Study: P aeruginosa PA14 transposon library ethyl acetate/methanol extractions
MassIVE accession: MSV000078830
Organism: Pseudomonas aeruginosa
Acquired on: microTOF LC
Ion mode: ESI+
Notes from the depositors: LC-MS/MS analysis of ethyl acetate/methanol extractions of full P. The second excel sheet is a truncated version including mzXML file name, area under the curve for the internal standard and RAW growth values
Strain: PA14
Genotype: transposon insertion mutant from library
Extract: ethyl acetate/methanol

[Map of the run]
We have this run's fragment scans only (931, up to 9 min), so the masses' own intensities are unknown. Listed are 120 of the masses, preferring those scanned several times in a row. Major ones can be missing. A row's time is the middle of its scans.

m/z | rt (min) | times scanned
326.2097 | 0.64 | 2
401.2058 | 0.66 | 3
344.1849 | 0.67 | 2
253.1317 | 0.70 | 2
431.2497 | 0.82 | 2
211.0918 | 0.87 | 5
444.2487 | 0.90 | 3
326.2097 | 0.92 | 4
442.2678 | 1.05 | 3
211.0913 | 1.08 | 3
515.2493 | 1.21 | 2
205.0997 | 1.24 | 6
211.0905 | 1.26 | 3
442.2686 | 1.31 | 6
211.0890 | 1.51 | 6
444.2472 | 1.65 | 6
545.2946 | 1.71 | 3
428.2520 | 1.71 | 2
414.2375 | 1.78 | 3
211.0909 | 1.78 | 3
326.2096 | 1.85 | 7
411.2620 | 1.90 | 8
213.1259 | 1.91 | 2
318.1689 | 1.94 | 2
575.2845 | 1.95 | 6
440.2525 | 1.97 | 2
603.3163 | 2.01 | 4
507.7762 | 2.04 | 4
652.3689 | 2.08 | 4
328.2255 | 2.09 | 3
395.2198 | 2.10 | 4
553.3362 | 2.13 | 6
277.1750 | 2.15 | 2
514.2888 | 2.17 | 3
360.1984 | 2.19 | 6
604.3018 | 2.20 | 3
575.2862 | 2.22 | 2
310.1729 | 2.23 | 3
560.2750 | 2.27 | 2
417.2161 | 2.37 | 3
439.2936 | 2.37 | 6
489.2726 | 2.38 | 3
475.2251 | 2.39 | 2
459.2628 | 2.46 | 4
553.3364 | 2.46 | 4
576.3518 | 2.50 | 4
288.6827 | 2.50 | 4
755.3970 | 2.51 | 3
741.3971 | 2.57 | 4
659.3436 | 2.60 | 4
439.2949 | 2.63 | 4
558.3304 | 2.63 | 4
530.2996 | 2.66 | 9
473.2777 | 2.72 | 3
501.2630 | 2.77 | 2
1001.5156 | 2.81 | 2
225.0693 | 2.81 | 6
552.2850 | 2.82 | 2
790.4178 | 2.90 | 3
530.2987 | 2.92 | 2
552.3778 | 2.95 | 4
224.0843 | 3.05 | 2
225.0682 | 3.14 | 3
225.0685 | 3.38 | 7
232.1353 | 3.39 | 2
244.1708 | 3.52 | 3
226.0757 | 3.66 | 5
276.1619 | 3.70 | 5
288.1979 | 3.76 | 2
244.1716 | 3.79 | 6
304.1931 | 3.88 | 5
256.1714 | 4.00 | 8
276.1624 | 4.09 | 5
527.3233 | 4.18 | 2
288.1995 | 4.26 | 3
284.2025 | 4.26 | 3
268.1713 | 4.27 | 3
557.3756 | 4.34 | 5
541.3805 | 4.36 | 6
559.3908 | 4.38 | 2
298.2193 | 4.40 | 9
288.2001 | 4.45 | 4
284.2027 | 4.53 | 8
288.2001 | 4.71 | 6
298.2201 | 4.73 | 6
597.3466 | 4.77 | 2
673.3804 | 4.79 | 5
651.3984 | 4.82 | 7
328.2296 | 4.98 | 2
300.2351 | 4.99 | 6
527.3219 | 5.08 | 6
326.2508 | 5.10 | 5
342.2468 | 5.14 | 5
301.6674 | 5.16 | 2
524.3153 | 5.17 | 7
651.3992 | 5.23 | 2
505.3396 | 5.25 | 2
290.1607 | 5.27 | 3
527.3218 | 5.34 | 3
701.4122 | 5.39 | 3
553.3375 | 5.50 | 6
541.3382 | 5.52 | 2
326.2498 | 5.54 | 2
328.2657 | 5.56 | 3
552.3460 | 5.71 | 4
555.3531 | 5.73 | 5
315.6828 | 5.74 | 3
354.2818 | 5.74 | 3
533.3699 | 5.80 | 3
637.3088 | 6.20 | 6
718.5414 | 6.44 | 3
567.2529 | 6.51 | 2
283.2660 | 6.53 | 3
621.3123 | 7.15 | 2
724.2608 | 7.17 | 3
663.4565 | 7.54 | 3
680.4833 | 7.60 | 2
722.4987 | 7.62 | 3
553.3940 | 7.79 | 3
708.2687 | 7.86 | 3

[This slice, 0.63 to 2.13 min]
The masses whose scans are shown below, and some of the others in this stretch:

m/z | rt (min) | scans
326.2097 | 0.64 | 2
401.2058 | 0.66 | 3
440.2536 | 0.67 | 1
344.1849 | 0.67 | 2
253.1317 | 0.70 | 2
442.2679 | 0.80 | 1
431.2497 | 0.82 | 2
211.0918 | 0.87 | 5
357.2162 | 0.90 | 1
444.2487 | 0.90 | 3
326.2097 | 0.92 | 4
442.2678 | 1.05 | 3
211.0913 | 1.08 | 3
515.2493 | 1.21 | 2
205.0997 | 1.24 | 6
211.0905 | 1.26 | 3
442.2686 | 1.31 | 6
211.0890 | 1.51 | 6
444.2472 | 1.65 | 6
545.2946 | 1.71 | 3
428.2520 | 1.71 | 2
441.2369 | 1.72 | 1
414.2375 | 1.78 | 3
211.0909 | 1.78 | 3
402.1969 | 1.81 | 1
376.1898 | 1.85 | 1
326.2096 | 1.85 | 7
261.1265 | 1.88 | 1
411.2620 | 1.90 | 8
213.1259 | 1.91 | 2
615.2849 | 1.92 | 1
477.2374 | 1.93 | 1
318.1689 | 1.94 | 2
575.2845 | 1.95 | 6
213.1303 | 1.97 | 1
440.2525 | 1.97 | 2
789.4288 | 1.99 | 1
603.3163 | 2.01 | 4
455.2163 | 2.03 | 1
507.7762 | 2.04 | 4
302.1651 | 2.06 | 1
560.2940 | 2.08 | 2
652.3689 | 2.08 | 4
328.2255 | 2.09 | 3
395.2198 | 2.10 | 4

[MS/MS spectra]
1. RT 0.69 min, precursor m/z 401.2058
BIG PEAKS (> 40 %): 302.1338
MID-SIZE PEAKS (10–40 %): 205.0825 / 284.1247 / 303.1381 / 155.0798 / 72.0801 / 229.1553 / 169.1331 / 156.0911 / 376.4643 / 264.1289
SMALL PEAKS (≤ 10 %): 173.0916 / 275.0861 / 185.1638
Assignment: Ion C17H29N4O7+, likely [M+H]+ of C17H28N4O7; structure open. A better scan would help confirm this. (p = 0.86).
Ranked candidates for C17H28N4O7 [M+H]+: CC(C)C(N)C(=O)N1CCCC1C(=O)NCC(=O)NC(CCC(=O)O)C(=O)O (in silico) 0.16; none of these 0.84
Fragment ions: 72.0801: C4H10N+; 155.0798: C7H11N2O2+; 169.1331: C9H17N2O+; 173.0916: C7H13N2O3+; 185.1638: C10H21N2O+; 205.0825: C7H13N2O5+; 229.1553: C11H21N2O3+; 275.0861: C10H15N2O7+; 284.1247: C12H18N3O5+; 302.1338: C12H20N3O6+ loss of C5H9NO

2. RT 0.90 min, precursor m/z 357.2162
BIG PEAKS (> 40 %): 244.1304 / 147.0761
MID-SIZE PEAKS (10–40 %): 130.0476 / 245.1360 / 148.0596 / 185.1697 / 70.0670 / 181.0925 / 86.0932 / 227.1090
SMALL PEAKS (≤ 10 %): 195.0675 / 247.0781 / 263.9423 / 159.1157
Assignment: Ion C16H29N4O5+, likely [M+H]+ of C16H28N4O5; structure open. A better scan would help confirm this. (p = 0.83).
Ranked candidates for C16H28N4O5 [M+H]+: Ile-Pro-Gln, CCC(C)C(N)C(=O)N1CCCC1C(=O)NC(CCC(N)=O)C(=O)O 0.10; Leu-Pro-Gln, CC(C)CC(N)C(=O)N1CCCC1C(=O)NC(CCC(N)=O)C(=O)O 0.07; none of these 0.83
Fragment ions: 70.0670: C4H8N+; 147.0761: C5H11N2O3+; 148.0596: C5H10NO4+; 159.1157: C12H15+; 181.0925: C4H13N4O4+; 195.0675: C11H7N4+

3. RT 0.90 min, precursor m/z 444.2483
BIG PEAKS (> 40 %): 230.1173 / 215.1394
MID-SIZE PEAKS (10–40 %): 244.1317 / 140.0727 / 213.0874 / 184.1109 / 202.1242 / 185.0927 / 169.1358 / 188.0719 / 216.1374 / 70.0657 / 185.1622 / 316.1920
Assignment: Ion C19H34N5O7+, likely [M+H]+ of C19H33N5O7; structure open. (p = 0.87).
Ranked candidates for C19H33N5O7 [M+H]+: CC(C)C(NC(=O)C1CCCN1C(=O)C(NC(=O)C(N)CCC(N)=O)C(C)O)C(=O)O (in silico) 0.14; CC(C)C(NC(=O)C1CCCN1C(=O)C(CCC(N)=O)NC(=O)C(N)C(C)O)C(=O)O (in silico) 0.03; none of these 0.83
Fragment ions: 70.0657: C4H8N+; 184.1109: C13H14N+; 185.0927: C8H13N2O3+; 188.0719: C11H10NO2+; 202.1242: C13H16NO+; 213.0874: C9H13N2O4+; 215.1394: C10H19N2O3+; 216.1374: C14H18NO+; 230.1173: C14H16NO2+

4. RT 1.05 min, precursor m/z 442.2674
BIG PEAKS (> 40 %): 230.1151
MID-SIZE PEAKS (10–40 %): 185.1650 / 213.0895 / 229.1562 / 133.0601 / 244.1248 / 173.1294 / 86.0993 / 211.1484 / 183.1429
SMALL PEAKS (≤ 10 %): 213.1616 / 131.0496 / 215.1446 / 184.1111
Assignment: Ion C20H36N5O6+, likely [M+H]+ of C20H35N5O6; structure open. A better scan would help confirm this. (p = 0.79).
Fragment ions: 131.0496: C9H7O+; 133.0601: C4H9N2O3+; 173.1294: C8H17N2O2+; 184.1111: C13H14N+; 185.1650: C10H21N2O+; 211.1484: C16H19+; 215.1446: C15H19O+; 244.1248: C5H18N5O6+

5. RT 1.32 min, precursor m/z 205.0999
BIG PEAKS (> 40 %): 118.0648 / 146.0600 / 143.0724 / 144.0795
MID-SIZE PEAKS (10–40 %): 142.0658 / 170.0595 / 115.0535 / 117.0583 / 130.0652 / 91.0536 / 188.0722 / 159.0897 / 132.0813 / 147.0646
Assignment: Likely Tryptophan, NC(Cc1c[nH]c2ccccc12)C(=O)O (C11H12N2O2, [M+H]+). (p = 0.71). Likely class: Indoles and derivatives.
Ranked candidates for C11H12N2O2 [M+H]+: Tryptophan, NC(Cc1c[nH]c2ccccc12)C(=O)O 0.71; none of these 0.29
Fragment ions: 91.0536: C7H7+; 115.0535: C9H7+ loss of C2H6N2O2; 118.0648: C8H8N+ loss of C3H5NO2; 130.0652: C9H8N+ indolylmethyl (quinolinium); 132.0813: C9H10N+ loss of C2H3NO2; 142.0658: C10H8N+ loss of CH5NO2; 144.0795: C10H10N+ loss of CH3NO2; 146.0600: C9H8NO+ loss of C2H5NO; 170.0595: C11H8NO+ loss of H2O + NH3; 188.0722: C11H10NO2+ loss of NH3

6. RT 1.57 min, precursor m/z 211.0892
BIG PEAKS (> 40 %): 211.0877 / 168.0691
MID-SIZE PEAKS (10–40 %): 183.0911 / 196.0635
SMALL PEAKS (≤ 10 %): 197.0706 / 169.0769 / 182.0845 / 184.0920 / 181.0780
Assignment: Likely Pyocyanin, C[n+]1c2ccccc2nc2c([O-])cccc21 (C13H10N2O, [M+H]+). (p = 0.89). Likely class: Diazanaphthalenes.
Ranked candidates for C13H10N2O [M+H]+: Pyocyanin, C[n+]1c2ccccc2nc2c([O-])cccc21 0.89; none of these 0.11
Fragment ions: 169.0769: C11H9N2+ loss of C2H2O; 181.0780: C12H9N2+ loss of CH2O; 183.0911: C12H11N2+ loss of CO; 197.0706: C12H9N2O+ loss of CH2; 211.0877: C13H11N2O+ precursor

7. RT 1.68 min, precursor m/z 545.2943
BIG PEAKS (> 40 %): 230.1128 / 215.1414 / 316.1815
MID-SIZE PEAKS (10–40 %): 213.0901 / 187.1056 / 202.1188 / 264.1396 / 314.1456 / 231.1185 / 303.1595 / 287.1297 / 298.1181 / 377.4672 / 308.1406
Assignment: Ion C23H41N6O9+, likely [M+H]+ of C23H40N6O9; structure open. A better scan would help confirm this. (p = 0.92).
Ranked candidates for C23H40N6O9 [M+H]+: CC(C)C(NC(=O)C1CCCN1C(=O)C(NC(=O)C(CCC(N)=O)NC(=O)C(N)C(C)O)C(C)O)C(=O)O (in silico) 0.19; none of these 0.81
Fragment ions: 202.1188: C8H16N3O3+; 230.1128: C9H16N3O4+; 264.1396: C18H18NO+; 298.1181: C16H16N3O3+; 316.1815: C9H26N5O7+

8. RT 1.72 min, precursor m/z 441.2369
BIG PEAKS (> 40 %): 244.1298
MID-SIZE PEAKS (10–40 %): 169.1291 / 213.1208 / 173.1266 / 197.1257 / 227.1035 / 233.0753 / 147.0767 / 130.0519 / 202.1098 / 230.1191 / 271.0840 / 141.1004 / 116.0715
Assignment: Ion C20H33N4O7+, likely [M+H]+ of C20H32N4O7; structure open. A better scan would help confirm this. (p = 0.86).
Ranked candidates for C20H32N4O7 [M+H]+: CC(C)C(NC(=O)C1CCCN1)C(=O)NC(CCC(=O)O)C(=O)N1CCCC1C(=O)O (in silico) 0.11; none of these 0.89
Fragment ions: 116.0715: C5H10NO2+; 141.1004: C7H13N2O+; 147.0767: C5H11N2O3+; 173.1266: C8H17N2O2+; 197.1257: C5H17N4O4+; 227.1035: C10H15N2O4+; 230.1191: C14H16NO2+; 233.0753: C8H13N2O6+; 244.1298: C10H18N3O4+; 271.0840: C12H15O7+

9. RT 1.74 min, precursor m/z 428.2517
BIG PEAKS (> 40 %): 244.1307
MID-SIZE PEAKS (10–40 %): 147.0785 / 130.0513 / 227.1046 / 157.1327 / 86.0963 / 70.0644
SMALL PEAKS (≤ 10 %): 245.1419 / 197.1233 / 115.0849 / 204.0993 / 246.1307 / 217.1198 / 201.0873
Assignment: Ion C19H34N5O6+, likely [M+H]+ of C19H33N5O6; structure open. A better scan would help confirm this. (p = 0.89).
Ranked candidates for C19H33N5O6 [M+H]+: CCC(C)C(NC(=O)C(C)N)C(=O)N1CCCC1C(=O)NC(CCC(N)=O)C(=O)O (in silico) 0.08; CC(C)CC(NC(=O)C(C)N)C(=O)N1CCCC1C(=O)NC(CCC(N)=O)C(=O)O (in silico) 0.06; none of these 0.86
Fragment ions: 70.0644: C4H8N+; 86.0963: C5H12N+; 130.0513: C5H8NO3+; 157.1327: C8H17N2O+; 197.1233: C5H17N4O4+; 201.0873: C8H13N2O4+; 244.1307: C10H18N3O4+; 246.1307: C11H20NO5+

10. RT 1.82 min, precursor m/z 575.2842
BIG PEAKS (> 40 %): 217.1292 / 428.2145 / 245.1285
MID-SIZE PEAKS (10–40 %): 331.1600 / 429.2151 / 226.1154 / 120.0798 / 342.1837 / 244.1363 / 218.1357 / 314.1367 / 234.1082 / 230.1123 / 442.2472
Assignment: [M+H]+ of C27H38N6O8; a weak lead is NC(=O)CCC(NC(=O)C1CCCN1C(=O)C1CCCN1C(=O)C(N)Cc1ccccc1)C(=O)NC(CO)C(=O)O or something close to it. A better scan would help confirm this. (p = 0.66).
Fragment ions: 120.0798: C8H10N+; 217.1292: C8H17N4O3+; 226.1154: C5H16N5O5+; 230.1123: C9H16N3O4+; 234.1082: C8H16N3O5+; 245.1285: C14H17N2O2+

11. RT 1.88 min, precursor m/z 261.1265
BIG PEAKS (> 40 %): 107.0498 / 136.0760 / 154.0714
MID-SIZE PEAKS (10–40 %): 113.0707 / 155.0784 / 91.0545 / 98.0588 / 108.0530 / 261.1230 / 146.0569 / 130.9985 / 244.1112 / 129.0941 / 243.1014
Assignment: [M+H]+ of C14H16N2O3; a weak lead is cyclo(tyrosyl-prolyl), O=C1NC(Cc2ccc(O)cc2)C(=O)N2CCCC12 or something close to it. (p = 0.58).
Fragment ions: 91.0545: C7H7+; 98.0588: C5H8NO+; 107.0498: C7H7O+; 113.0707: C5H9N2O+; 136.0760: C8H10NO+; 261.1230: C14H17N2O3+ precursor

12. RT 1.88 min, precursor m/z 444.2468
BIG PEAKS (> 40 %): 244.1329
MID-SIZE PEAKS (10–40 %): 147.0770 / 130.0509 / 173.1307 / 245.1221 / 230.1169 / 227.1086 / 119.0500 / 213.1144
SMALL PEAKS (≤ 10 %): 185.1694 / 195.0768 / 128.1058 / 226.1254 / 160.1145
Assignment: Ion C19H34N5O7+, likely [M+H]+ of C19H33N5O7; structure open. A better scan would help confirm this. (p = 0.86).
Ranked candidates for C19H33N5O7 [M+H]+: CC(C)C(NC(=O)C(N)C(C)O)C(=O)N1CCCC1C(=O)NC(CCC(N)=O)C(=O)O (in silico) 0.06; CCC(C)C(NC(=O)C(N)CO)C(=O)N1CCCC1C(=O)NC(CCC(N)=O)C(=O)O (in silico) 0.04; none of these 0.90
Fragment ions: 119.0500: C8H7O+; 128.1058: C7H14NO+; 130.0509: C5H8NO3+; 147.0770: C5H11N2O3+; 173.1307: C13H17+; 195.0768: C9H11N2O3+; 227.1086: C15H15O2+; 230.1169: C14H16NO2+; 244.1329: C15H18NO2+; 245.1221: C9H17N4O4+

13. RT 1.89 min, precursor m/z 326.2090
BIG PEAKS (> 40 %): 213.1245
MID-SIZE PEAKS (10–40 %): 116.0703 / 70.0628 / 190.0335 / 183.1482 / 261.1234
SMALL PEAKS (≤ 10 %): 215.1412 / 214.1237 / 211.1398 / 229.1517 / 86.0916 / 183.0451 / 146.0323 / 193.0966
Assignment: Tentative composition C16H28N3O4+. (p = 0.58).
Ranked candidates for C16H27N3O4 [M+H]+: Ile-Pro-Pro, CCC(C)C(N)C(=O)N1CCCC1C(=O)N1CCCC1C(=O)O 0.31; Leu-Pro-Pro, CC(C)CC(N)C(=O)N1CCCC1C(=O)N1CCCC1C(=O)O 0.19; Pro-Ile-Pro, CCC(C)C(NC(=O)C1CCCN1)C(=O)N1CCCC1C(=O)O 0.03; none of these 0.47
Fragment ions: 116.0703: C5H10NO2+; 183.1482: C10H19N2O+; 193.0966: C10H13N2O2+; 213.1245: C10H17N2O3+; 214.1237: C14H16NO+

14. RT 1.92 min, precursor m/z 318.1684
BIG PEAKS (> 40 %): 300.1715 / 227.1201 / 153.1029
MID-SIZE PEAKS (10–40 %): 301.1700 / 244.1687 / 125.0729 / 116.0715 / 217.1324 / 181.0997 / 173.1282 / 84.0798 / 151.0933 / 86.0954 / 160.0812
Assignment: Tentative composition C18H24NO4+. A better scan would help confirm this. Some main peaks are unassigned, so the spectrum may be mixed.

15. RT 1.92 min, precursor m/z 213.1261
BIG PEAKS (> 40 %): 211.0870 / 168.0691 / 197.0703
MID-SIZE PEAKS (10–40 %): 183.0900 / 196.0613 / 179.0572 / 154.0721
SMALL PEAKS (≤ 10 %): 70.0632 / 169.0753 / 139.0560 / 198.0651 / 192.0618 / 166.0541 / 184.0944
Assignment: Tentative composition C10H17N2O3+. Some main peaks are unassigned, so the spectrum may be mixed.

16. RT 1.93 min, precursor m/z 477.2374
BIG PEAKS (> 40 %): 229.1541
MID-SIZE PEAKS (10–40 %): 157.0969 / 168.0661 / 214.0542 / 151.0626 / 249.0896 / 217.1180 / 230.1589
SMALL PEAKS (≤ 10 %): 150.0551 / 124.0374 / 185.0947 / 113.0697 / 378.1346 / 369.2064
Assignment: Ion C20H37N4O7S+, likely [M+H]+ of C20H36N4O7S; structure open. (p = 0.87).
Ranked candidates for C20H36N4O7S [M+H]+: CCC(C)C(NC(=O)C1CCCN1C(=O)C(CCS(C)=O)NC(=O)C(N)C(C)O)C(=O)O (in silico) 0.08; CC(C)CC(NC(=O)C1CCCN1C(=O)C(CCS(C)=O)NC(=O)C(N)C(C)O)C(=O)O (in silico) 0.03; none of these 0.89
Fragment ions: 113.0697: C5H9N2O+; 150.0551: C8H8NO2+; 157.0969: C7H13N2O2+; 168.0661: C8H10NO3+; 214.0542: C9H12NO3S+; 217.1180: C9H17N2O4+; 229.1541: C11H21N2O3+; 369.2064: C15H33N2O6S+; 378.1346: C14H24N3O7S+ loss of C6H13N

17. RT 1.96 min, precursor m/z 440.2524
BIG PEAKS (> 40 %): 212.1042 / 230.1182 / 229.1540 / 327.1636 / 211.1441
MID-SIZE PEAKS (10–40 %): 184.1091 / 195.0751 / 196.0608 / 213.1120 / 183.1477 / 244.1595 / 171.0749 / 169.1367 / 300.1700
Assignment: Ion C20H34N5O6+, likely [M+H]+ of C20H33N5O6; structure open. A better scan would help confirm this. (p = 0.89).
Ranked candidates for C20H33N5O6 [M+H]+: CCC(C)C(N)C(=O)N1CCCC1C(=O)NC(CC(N)=O)C(=O)N1CCCC1C(=O)O (in silico) 0.05; CC(C)CC(N)C(=O)N1CCCC1C(=O)NC(CC(N)=O)C(=O)N1CCCC1C(=O)O (in silico) 0.05; none of these 0.90
Fragment ions: 184.1091: C8H14N3O2+; 195.0751: C9H11N2O3+; 211.1441: C11H19N2O2+; 229.1540: C11H21N2O3+; 230.1182: C14H16NO2+; 327.1636: C14H23N4O5+

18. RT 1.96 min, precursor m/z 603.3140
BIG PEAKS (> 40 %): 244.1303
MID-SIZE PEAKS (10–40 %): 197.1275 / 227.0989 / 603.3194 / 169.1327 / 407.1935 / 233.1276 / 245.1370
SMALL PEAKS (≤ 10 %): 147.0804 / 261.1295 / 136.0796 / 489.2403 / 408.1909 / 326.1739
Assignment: [M+H]+ of C29H42N6O8; probably CC(C)C(N)C(=O)N1CCCC1C(=O)NC(Cc1ccc(O)cc1)C(=O)N1CCCC1C(=O)NC(CCC(N)=O)C(=O)O or a near isomer. (p = 0.75). Likely class: Polypeptides.
Fragment ions: 147.0804: C10H11O+; 169.1327: C9H17N2O+; 197.1275: C10H17N2O2+; 227.0989: C5H15N4O6+; 233.1276: C13H17N2O2+; 489.2403: C23H33N6O6+; 603.3194: C29H43N6O8+ precursor

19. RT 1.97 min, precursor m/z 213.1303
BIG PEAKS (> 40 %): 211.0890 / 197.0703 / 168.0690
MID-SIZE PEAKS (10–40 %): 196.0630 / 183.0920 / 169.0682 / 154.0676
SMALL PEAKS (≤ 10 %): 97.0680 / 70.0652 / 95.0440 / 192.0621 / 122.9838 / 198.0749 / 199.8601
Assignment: Tentative composition C15H17O+. Possibly formed in the source. Some main peaks are unassigned, so the spectrum may be mixed.

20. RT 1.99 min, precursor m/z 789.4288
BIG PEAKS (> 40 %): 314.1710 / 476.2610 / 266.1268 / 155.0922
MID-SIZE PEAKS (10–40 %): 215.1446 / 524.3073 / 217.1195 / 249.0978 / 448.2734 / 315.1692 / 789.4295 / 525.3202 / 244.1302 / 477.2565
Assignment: Ion C36H57N10O10+, likely [M+H]+ of C36H56N10O10; structure open. (p = 0.78).
Ranked candidates for C36H56N10O10 [M+H]+: CCC(C)C(NC(=O)C1CCCN1C(=O)C(CCC(N)=O)NC(=O)C(N)Cc1cnc[nH]1)C(=O)N1CCCC1C(=O)N1CCCC1C(=O)NC(C(=O)O)C(C)O (in silico) 0.08; CC(C)CC(NC(=O)C1CCCN1C(=O)C(CCC(N)=O)NC(=O)C(N)Cc1cnc[nH]1)C(=O)N1CCCC1C(=O)N1CCCC1C(=O)NC(C(=O)O)C(C)O (in silico) 0.06; none of these 0.86
Fragment ions: 155.0922: C6H11N4O+; 215.1446: C15H19O+; 789.4295: C36H57N10O10+ precursor

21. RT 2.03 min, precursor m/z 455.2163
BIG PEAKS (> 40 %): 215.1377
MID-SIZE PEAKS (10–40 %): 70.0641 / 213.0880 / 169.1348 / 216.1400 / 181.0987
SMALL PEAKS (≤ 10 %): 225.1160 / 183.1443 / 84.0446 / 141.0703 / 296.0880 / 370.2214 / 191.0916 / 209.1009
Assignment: Ion C20H31N4O8+, likely [M+H]+ of C20H30N4O8; structure open. A better scan would help confirm this. (p = 0.80).
Ranked candidates for C20H30N4O8 [M+H]+: CC(C)C(NC(=O)C1CCCN1C(=O)C(CCC(=O)O)NC(=O)C1CCC(=O)N1)C(=O)O (in silico) 0.13; none of these 0.87
Fragment ions: 70.0641: C4H8N+; 84.0446: C4H6NO+; 141.0703: C11H9+; 169.1348: C9H17N2O+; 181.0987: C9H13N2O2+; 213.0880: C9H13N2O4+; 215.1377: C10H19N2O3+; 225.1160: C13H13N4+; 296.0880: C12H14N3O6+

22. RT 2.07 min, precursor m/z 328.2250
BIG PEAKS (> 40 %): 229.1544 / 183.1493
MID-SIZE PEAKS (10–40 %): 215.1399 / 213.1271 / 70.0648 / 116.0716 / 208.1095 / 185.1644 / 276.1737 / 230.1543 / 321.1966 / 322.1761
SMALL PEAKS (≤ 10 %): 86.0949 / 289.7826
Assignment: [M+H]+ of C16H29N3O4; a weak lead is Ile-Pro-Val, CCC(C)C(N)C(=O)N1CCCC1C(=O)NC(C(=O)O)C(C)C or something close to it. (p = 0.52). Likely class: Carboxylic acids and derivatives.
Fragment ions: 70.0648: C4H8N+; 86.0949: C5H12N+; 116.0716: C5H10NO2+; 183.1493: C10H19N2O+; 185.1644: C10H21N2O+; 213.1271: C15H17O+; 215.1399: C10H19N2O3+; 229.1544: C11H21N2O3+ loss of C5H9NO; 230.1543: C15H20NO+; 276.1737: C15H22N3O2+

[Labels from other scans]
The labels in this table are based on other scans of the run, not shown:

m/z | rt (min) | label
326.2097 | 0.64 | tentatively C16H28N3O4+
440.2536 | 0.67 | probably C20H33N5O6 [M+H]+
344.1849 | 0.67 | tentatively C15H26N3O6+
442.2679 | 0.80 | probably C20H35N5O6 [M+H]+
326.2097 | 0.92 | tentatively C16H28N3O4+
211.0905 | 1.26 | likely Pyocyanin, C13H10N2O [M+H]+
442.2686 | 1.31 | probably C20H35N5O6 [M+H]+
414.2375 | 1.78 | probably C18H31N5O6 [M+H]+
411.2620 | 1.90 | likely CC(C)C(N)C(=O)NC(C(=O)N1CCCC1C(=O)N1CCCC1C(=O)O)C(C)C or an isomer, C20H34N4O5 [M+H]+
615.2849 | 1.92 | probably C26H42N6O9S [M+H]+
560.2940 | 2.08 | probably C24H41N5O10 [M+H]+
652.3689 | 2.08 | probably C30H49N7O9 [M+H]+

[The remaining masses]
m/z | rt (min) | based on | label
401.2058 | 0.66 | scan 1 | probably C17H28N4O7 [M+H]+
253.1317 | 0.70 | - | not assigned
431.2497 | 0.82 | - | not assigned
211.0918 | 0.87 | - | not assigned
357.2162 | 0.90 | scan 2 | probably C16H28N4O5 [M+H]+
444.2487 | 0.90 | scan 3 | probably C19H33N5O7 [M+H]+
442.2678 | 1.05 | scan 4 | probably C20H35N5O6 [M+H]+
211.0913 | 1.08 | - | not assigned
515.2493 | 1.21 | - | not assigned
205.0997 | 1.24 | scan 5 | likely Tryptophan, C11H12N2O2 [M+H]+
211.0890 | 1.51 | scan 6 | likely Pyocyanin, C13H10N2O [M+H]+
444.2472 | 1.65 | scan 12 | probably C19H33N5O7 [M+H]+
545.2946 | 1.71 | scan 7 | probably C23H40N6O9 [M+H]+
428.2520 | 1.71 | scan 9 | probably C19H33N5O6 [M+H]+
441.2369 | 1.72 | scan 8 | probably C20H32N4O7 [M+H]+
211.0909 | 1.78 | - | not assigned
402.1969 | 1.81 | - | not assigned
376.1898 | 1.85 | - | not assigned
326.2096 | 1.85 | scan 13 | tentatively C16H28N3O4+
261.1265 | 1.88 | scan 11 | tentatively cyclo(tyrosyl-prolyl) or an isomer, C14H16N2O3 [M+H]+
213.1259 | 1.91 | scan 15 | tentatively C10H17N2O3+ (the spectrum may be mixed)
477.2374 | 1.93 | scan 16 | probably C20H36N4O7S [M+H]+
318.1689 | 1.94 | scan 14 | tentatively C18H24NO4+ (the spectrum may be mixed)
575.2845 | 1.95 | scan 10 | tentatively NC(=O)CCC(NC(=O)C1CCCN1C(=O)C1CCCN1C(=O)C(N)Cc1ccccc1)C(=O)NC(CO)C(=O)O or an isomer, C27H38N6O8 [M+H]+
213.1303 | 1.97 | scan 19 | tentatively C15H17O+ (the spectrum may be mixed)
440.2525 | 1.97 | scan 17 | probably C20H33N5O6 [M+H]+
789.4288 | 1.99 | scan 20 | probably C36H56N10O10 [M+H]+
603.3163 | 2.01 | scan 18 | likely CC(C)C(N)C(=O)N1CCCC1C(=O)NC(Cc1ccc(O)cc1)C(=O)N1CCCC1C(=O)NC(CCC(N)=O)C(=O)O or an isomer, C29H42N6O8 [M+H]+
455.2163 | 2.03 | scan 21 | probably C20H30N4O8 [M+H]+
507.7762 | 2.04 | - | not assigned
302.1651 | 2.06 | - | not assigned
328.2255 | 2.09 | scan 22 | tentatively Ile-Pro-Val or an isomer, C16H29N3O4 [M+H]+
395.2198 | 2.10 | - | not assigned